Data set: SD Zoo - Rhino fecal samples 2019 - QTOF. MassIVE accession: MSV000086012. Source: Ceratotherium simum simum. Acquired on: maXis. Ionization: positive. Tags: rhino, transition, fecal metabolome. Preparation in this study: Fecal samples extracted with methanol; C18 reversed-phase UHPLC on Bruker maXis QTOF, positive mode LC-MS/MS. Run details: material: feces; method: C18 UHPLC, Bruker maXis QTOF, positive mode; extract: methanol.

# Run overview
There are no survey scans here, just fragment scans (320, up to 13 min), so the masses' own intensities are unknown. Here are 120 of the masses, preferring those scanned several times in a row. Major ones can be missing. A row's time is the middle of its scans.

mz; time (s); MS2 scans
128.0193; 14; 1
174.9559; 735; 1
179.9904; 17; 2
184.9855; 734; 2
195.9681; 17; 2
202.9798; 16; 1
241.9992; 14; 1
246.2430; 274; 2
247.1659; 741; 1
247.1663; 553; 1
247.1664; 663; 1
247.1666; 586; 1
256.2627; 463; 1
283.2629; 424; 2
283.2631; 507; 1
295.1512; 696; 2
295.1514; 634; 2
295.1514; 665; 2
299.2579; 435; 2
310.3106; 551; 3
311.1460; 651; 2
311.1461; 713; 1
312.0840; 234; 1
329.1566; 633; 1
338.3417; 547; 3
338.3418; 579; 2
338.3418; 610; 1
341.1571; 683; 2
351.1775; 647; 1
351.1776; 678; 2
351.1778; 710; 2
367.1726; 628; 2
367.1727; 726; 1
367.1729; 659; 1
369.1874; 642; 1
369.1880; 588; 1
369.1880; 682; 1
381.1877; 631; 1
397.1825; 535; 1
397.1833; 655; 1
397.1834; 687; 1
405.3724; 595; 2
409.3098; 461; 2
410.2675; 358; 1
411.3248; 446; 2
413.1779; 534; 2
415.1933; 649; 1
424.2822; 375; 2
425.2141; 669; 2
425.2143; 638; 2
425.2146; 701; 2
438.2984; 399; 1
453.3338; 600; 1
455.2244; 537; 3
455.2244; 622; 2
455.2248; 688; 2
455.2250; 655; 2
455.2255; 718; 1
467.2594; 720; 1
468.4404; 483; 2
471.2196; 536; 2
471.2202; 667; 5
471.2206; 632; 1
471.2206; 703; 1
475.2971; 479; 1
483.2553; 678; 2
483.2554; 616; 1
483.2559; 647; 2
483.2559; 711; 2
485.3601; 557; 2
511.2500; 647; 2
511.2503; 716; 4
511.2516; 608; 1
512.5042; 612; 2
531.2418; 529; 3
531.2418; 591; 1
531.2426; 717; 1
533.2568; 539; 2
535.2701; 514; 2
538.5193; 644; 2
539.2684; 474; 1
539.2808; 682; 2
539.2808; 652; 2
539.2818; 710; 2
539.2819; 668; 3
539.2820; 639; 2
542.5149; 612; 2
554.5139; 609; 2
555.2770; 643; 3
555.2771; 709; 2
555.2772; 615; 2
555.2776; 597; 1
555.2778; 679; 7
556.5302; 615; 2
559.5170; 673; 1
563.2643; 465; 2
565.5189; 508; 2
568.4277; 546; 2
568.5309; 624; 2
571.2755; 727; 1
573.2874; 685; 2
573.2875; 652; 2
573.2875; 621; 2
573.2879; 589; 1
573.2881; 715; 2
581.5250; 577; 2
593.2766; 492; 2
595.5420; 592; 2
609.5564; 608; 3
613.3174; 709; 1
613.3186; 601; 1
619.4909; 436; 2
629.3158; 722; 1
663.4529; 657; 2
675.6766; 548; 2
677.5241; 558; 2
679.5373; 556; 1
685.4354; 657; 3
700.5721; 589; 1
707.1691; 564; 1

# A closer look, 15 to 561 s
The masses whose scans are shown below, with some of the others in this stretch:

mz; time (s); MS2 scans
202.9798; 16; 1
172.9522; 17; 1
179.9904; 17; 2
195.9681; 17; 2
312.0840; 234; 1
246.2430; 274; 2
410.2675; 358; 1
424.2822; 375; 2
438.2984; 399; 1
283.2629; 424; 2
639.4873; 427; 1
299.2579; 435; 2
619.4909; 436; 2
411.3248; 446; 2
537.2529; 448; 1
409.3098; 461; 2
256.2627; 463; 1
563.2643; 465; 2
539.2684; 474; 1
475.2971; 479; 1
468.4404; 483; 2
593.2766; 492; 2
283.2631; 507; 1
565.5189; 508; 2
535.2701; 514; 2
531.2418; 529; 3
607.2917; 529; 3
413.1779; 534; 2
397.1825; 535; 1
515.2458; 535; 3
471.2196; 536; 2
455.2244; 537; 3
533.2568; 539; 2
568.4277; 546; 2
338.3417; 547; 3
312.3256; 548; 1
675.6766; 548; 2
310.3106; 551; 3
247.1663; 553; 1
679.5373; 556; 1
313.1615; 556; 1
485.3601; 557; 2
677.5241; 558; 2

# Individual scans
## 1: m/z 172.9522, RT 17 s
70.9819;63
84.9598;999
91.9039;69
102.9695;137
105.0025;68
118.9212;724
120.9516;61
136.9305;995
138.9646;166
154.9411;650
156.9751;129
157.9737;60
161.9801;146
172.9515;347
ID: Precursor loses H2O to 154.9411, H2S to 138.9646, 2 H2O to 136.9305, 3 H2O to 118.9212.

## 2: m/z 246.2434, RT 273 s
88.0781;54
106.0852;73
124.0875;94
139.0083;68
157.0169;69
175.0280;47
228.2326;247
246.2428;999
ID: The ion is C14H32NO2+.

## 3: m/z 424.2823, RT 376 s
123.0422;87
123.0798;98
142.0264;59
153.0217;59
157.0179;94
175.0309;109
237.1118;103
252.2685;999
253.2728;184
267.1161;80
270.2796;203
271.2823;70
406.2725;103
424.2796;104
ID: Tentative composition C20H43NO6P+. Confidence 0.79.
Annotated peaks:
  m/z 424.2796 C20H43NO6P+ (precursor)
  m/z 406.2725 C20H41NO5P+ (loss of H2O)
  m/z 270.2796 C17H36NO+
  m/z 252.2685 C17H34N+
  m/z 142.0264 C2H9NO4P+
  m/z 123.0798 C8H11O+

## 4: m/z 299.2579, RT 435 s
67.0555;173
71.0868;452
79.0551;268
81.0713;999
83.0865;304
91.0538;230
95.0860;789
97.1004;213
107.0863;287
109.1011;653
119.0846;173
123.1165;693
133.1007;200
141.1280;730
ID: The ion is C18H35O3+. Confidence 1.00. Class: Fatty Acyls.
Annotated peaks:
  m/z 141.1280 C9H17O+
  m/z 133.1007 C10H13+
  m/z 123.1165 C9H15+
  m/z 119.0846 C9H11+
  m/z 109.1011 C8H13+
  m/z 107.0863 C8H11+
  m/z 97.1004 C7H13+
  m/z 95.0860 C7H11+
  m/z 91.0538 C7H7+
  m/z 83.0865 C6H11+
  m/z 79.0551 C6H7+
  m/z 71.0868 C5H11+
  m/z 67.0555 C5H7+

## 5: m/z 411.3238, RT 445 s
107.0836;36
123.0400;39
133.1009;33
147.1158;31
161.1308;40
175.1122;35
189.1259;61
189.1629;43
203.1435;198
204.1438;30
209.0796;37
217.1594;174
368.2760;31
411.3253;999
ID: Tentative composition C28H43O2+. This scan alone may not settle the call. Confidence 0.79.
Annotated peaks:
  m/z 411.3253 C28H43O2+ (precursor)
  m/z 217.1594 C15H21O+
  m/z 203.1435 C14H19O+
  m/z 189.1629 C14H21+
  m/z 175.1122 C12H15O+
  m/z 147.1158 C11H15+
  m/z 133.1009 C10H13+

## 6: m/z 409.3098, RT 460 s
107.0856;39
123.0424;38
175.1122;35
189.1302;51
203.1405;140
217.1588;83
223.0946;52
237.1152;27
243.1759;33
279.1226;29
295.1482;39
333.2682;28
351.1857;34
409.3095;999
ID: The ion is C28H41O2+. This scan alone may not settle the call.

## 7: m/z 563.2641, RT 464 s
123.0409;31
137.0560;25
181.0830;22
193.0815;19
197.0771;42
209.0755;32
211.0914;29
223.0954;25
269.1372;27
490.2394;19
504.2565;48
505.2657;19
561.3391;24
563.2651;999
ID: Not annotated.

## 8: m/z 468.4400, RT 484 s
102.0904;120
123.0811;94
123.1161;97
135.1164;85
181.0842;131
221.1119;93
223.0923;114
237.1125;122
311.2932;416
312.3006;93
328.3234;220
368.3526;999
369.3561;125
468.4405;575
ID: Tentative composition C29H58NO3+. Confidence 0.82.
Annotated peaks:
  m/z 468.4405 C29H58NO3+ (precursor)
  m/z 368.3526 C23H46NO2+
  m/z 328.3234 C20H42NO2+
  m/z 311.2932 C20H39O2+
  m/z 135.1164 C10H15+
  m/z 123.1161 C9H15+
  m/z 123.0811 C8H11O+
  m/z 102.0904 C5H12NO+

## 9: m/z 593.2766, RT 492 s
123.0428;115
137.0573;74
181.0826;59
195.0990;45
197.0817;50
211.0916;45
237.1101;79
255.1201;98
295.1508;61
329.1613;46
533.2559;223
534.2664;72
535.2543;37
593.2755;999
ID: Tentative composition C32H42NaO9+. This scan alone may not settle the call. Confidence 0.68.
Annotated peaks:
  m/z 593.2755 C32H42NaO9+ (precursor)
  m/z 533.2559 C32H37O7+
  m/z 329.1613 C16H25O7+

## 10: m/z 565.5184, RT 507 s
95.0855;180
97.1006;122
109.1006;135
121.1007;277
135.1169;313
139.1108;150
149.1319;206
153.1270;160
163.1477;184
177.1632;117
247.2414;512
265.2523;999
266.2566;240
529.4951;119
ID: The ion is C36H69O4+. Confidence 1.00. Class: Fatty Acyls.
Annotated peaks:
  m/z 529.4951 C36H65O2+ (loss of 2 H2O)
  m/z 265.2523 C18H33O+
  m/z 247.2414 C18H31+
  m/z 177.1632 C13H21+
  m/z 163.1477 C12H19+
  m/z 153.1270 C10H17O+
  m/z 149.1319 C11H17+
  m/z 139.1108 C9H15O+
  m/z 135.1169 C10H15+
  m/z 121.1007 C9H13+
  m/z 109.1006 C8H13+
  m/z 97.1006 C7H13+
  m/z 95.0855 C7H11+

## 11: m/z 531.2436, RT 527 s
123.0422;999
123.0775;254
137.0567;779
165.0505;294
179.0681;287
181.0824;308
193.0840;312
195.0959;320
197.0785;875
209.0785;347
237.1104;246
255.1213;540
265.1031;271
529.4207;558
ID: Tentative composition C25H39O12+. Much of the strong signal is not assigned to this ion.

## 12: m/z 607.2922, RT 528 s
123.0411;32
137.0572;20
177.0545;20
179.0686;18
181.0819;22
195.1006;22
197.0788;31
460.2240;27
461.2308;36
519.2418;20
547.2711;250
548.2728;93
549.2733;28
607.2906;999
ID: Tentative composition C36H39N4O5+. This scan alone may not settle the call. Confidence 0.74.
Annotated peaks:
  m/z 607.2906 C36H39N4O5+ (precursor)
  m/z 547.2711 C34H35N4O3+ (loss of C2H4O2)
  m/z 519.2418 C32H31N4O3+ (loss of C4H8O2)
  m/z 177.0545 C10H9O3+

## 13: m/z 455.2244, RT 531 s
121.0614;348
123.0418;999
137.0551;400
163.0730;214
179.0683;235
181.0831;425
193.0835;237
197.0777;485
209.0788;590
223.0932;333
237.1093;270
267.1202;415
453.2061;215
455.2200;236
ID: Ion C21H36NaO9+, likely [M+Na]+ of C21H36O9; structure open. This scan alone may not settle the call. Confidence 0.76.

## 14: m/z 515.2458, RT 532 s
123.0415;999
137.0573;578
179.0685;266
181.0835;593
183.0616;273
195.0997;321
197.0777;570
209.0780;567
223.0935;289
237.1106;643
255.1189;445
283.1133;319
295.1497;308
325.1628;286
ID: Tentative composition C21H35N6O9+. The call may need more than this one scan. Confidence 0.65.

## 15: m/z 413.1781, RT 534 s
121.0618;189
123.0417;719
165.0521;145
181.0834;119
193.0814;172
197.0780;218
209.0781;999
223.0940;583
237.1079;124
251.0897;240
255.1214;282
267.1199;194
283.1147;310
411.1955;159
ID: Ion C18H30NaO9+, likely [M+Na]+ of C18H30O9; structure open. Confidence 0.80.
Annotated peaks:
  m/z 283.1147 C12H20NaO6+
  m/z 251.0897 C11H16NaO5+

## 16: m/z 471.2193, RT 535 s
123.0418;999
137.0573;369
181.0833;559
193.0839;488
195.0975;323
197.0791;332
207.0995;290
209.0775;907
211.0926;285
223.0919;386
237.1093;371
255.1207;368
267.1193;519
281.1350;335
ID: No confident match or formula.

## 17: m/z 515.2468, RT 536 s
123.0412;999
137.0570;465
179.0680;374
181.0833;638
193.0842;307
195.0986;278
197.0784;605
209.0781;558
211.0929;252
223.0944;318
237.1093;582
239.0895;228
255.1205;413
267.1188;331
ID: Tentative composition C21H35N6O9+. The call may need more than this one scan. Confidence 0.66.

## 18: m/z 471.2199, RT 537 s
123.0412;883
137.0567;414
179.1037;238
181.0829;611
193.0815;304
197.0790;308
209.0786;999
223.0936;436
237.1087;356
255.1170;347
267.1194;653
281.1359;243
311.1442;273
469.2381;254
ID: Not annotated.

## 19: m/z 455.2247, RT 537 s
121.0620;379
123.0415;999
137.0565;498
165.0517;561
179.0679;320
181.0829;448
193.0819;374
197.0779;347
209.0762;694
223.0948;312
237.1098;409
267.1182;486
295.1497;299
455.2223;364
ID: Tentative composition C21H36NaO9+. This scan alone may not settle the call. Confidence 0.74.

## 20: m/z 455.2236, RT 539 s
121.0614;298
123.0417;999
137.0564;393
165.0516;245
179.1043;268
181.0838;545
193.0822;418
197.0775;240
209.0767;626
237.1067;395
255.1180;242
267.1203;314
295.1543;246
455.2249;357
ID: Tentative composition C21H36NaO9+. This scan alone may not settle the call. Confidence 0.55.

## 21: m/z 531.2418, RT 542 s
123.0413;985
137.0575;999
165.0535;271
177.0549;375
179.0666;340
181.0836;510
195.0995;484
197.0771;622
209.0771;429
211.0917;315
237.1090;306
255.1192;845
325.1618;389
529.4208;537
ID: Tentative composition C25H39O12+. This scan alone may not settle the call. Much of the strong signal is not assigned to this ion.

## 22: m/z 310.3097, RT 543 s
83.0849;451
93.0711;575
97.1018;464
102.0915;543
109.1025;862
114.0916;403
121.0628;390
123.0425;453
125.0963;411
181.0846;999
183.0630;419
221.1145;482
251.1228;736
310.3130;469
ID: The ion is C20H40NO+. This scan alone may not settle the call.

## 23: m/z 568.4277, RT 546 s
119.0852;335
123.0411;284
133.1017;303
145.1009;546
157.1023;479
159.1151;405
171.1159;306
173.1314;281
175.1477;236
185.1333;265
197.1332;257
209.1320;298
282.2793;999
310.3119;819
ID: By mass alone: 157.1023 C12H13+, 145.1009 C11H13+, 133.1017 C10H13+.

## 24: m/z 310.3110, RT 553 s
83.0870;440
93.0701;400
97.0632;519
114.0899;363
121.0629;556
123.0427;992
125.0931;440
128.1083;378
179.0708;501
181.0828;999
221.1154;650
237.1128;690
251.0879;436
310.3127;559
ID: Tentative composition C20H40NO+. This scan alone may not settle the call. Much of the strong signal is not assigned to this ion.

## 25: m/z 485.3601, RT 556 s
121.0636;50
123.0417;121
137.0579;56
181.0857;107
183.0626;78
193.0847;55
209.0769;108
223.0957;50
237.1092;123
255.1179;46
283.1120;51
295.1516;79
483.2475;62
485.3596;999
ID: The ion is C29H50NaO4+. Another ion of the same compound would help confirm this. Confidence 0.92.

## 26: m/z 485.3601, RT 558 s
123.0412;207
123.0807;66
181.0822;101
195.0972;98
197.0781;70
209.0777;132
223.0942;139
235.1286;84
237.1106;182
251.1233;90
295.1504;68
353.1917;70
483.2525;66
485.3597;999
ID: Tentative composition C29H50NaO4+. Another ion of the same compound would help confirm this. Confidence 0.87.
Annotated peaks:
  m/z 485.3597 C29H50NaO4+ (precursor)
  m/z 123.0807 C8H11O+

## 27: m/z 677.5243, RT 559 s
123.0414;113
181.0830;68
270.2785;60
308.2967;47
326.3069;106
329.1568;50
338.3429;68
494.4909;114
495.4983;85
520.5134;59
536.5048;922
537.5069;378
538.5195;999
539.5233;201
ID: Ranked ion formulas (unconfirmed): C36H74N2O7P+ 0.08. Precursor loses C2H8NO4P to 536.5048.

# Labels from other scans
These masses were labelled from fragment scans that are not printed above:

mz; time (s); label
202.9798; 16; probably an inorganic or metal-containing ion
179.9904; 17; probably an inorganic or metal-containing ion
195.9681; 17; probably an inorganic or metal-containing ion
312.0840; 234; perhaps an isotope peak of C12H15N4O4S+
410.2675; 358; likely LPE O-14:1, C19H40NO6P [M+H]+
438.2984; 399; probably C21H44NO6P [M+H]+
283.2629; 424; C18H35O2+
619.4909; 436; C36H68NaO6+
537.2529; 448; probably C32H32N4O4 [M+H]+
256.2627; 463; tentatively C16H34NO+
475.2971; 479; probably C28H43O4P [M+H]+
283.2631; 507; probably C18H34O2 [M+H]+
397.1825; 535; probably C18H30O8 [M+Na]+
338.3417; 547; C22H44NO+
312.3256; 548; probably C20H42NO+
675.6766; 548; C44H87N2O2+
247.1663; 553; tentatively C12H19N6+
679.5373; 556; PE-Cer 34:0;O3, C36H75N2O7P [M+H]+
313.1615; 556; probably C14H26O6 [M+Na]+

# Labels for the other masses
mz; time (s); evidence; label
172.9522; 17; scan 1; unlabelled
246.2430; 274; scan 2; probably C14H32NO2+
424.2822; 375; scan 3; tentatively C20H43NO6P+
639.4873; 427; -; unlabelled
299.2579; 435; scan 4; C18H35O3+
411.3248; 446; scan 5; tentatively C28H43O2+
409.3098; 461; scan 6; probably C28H41O2+
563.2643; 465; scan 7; unlabelled
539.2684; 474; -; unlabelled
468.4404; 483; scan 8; tentatively C29H58NO3+
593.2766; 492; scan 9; tentatively C32H42NaO9+
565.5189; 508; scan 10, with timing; probably [2M+H]+ of the molecule that gives 283.2631 (C18H34O2)
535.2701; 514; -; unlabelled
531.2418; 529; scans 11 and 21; tentatively C25H39O12+ (the spectrum may be mixed)
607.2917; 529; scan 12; tentatively C36H39N4O5+
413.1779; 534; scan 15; probably C18H30O9 [M+Na]+
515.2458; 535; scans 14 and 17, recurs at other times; tentatively C21H35N6O9+ (perhaps background, or a peak's tail)
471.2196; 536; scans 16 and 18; unlabelled
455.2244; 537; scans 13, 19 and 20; probably C21H36O9 [M+Na]+
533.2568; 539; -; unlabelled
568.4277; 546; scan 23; unlabelled
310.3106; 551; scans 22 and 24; probably C20H40NO+
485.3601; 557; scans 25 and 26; probably C29H50NaO4+
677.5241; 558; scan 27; unlabelled

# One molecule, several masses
- At 507 s, 2 masses probably come from one molecule, C18H34O2: 283.2631 [M+H]+ and 565.5189 [2M+H]+.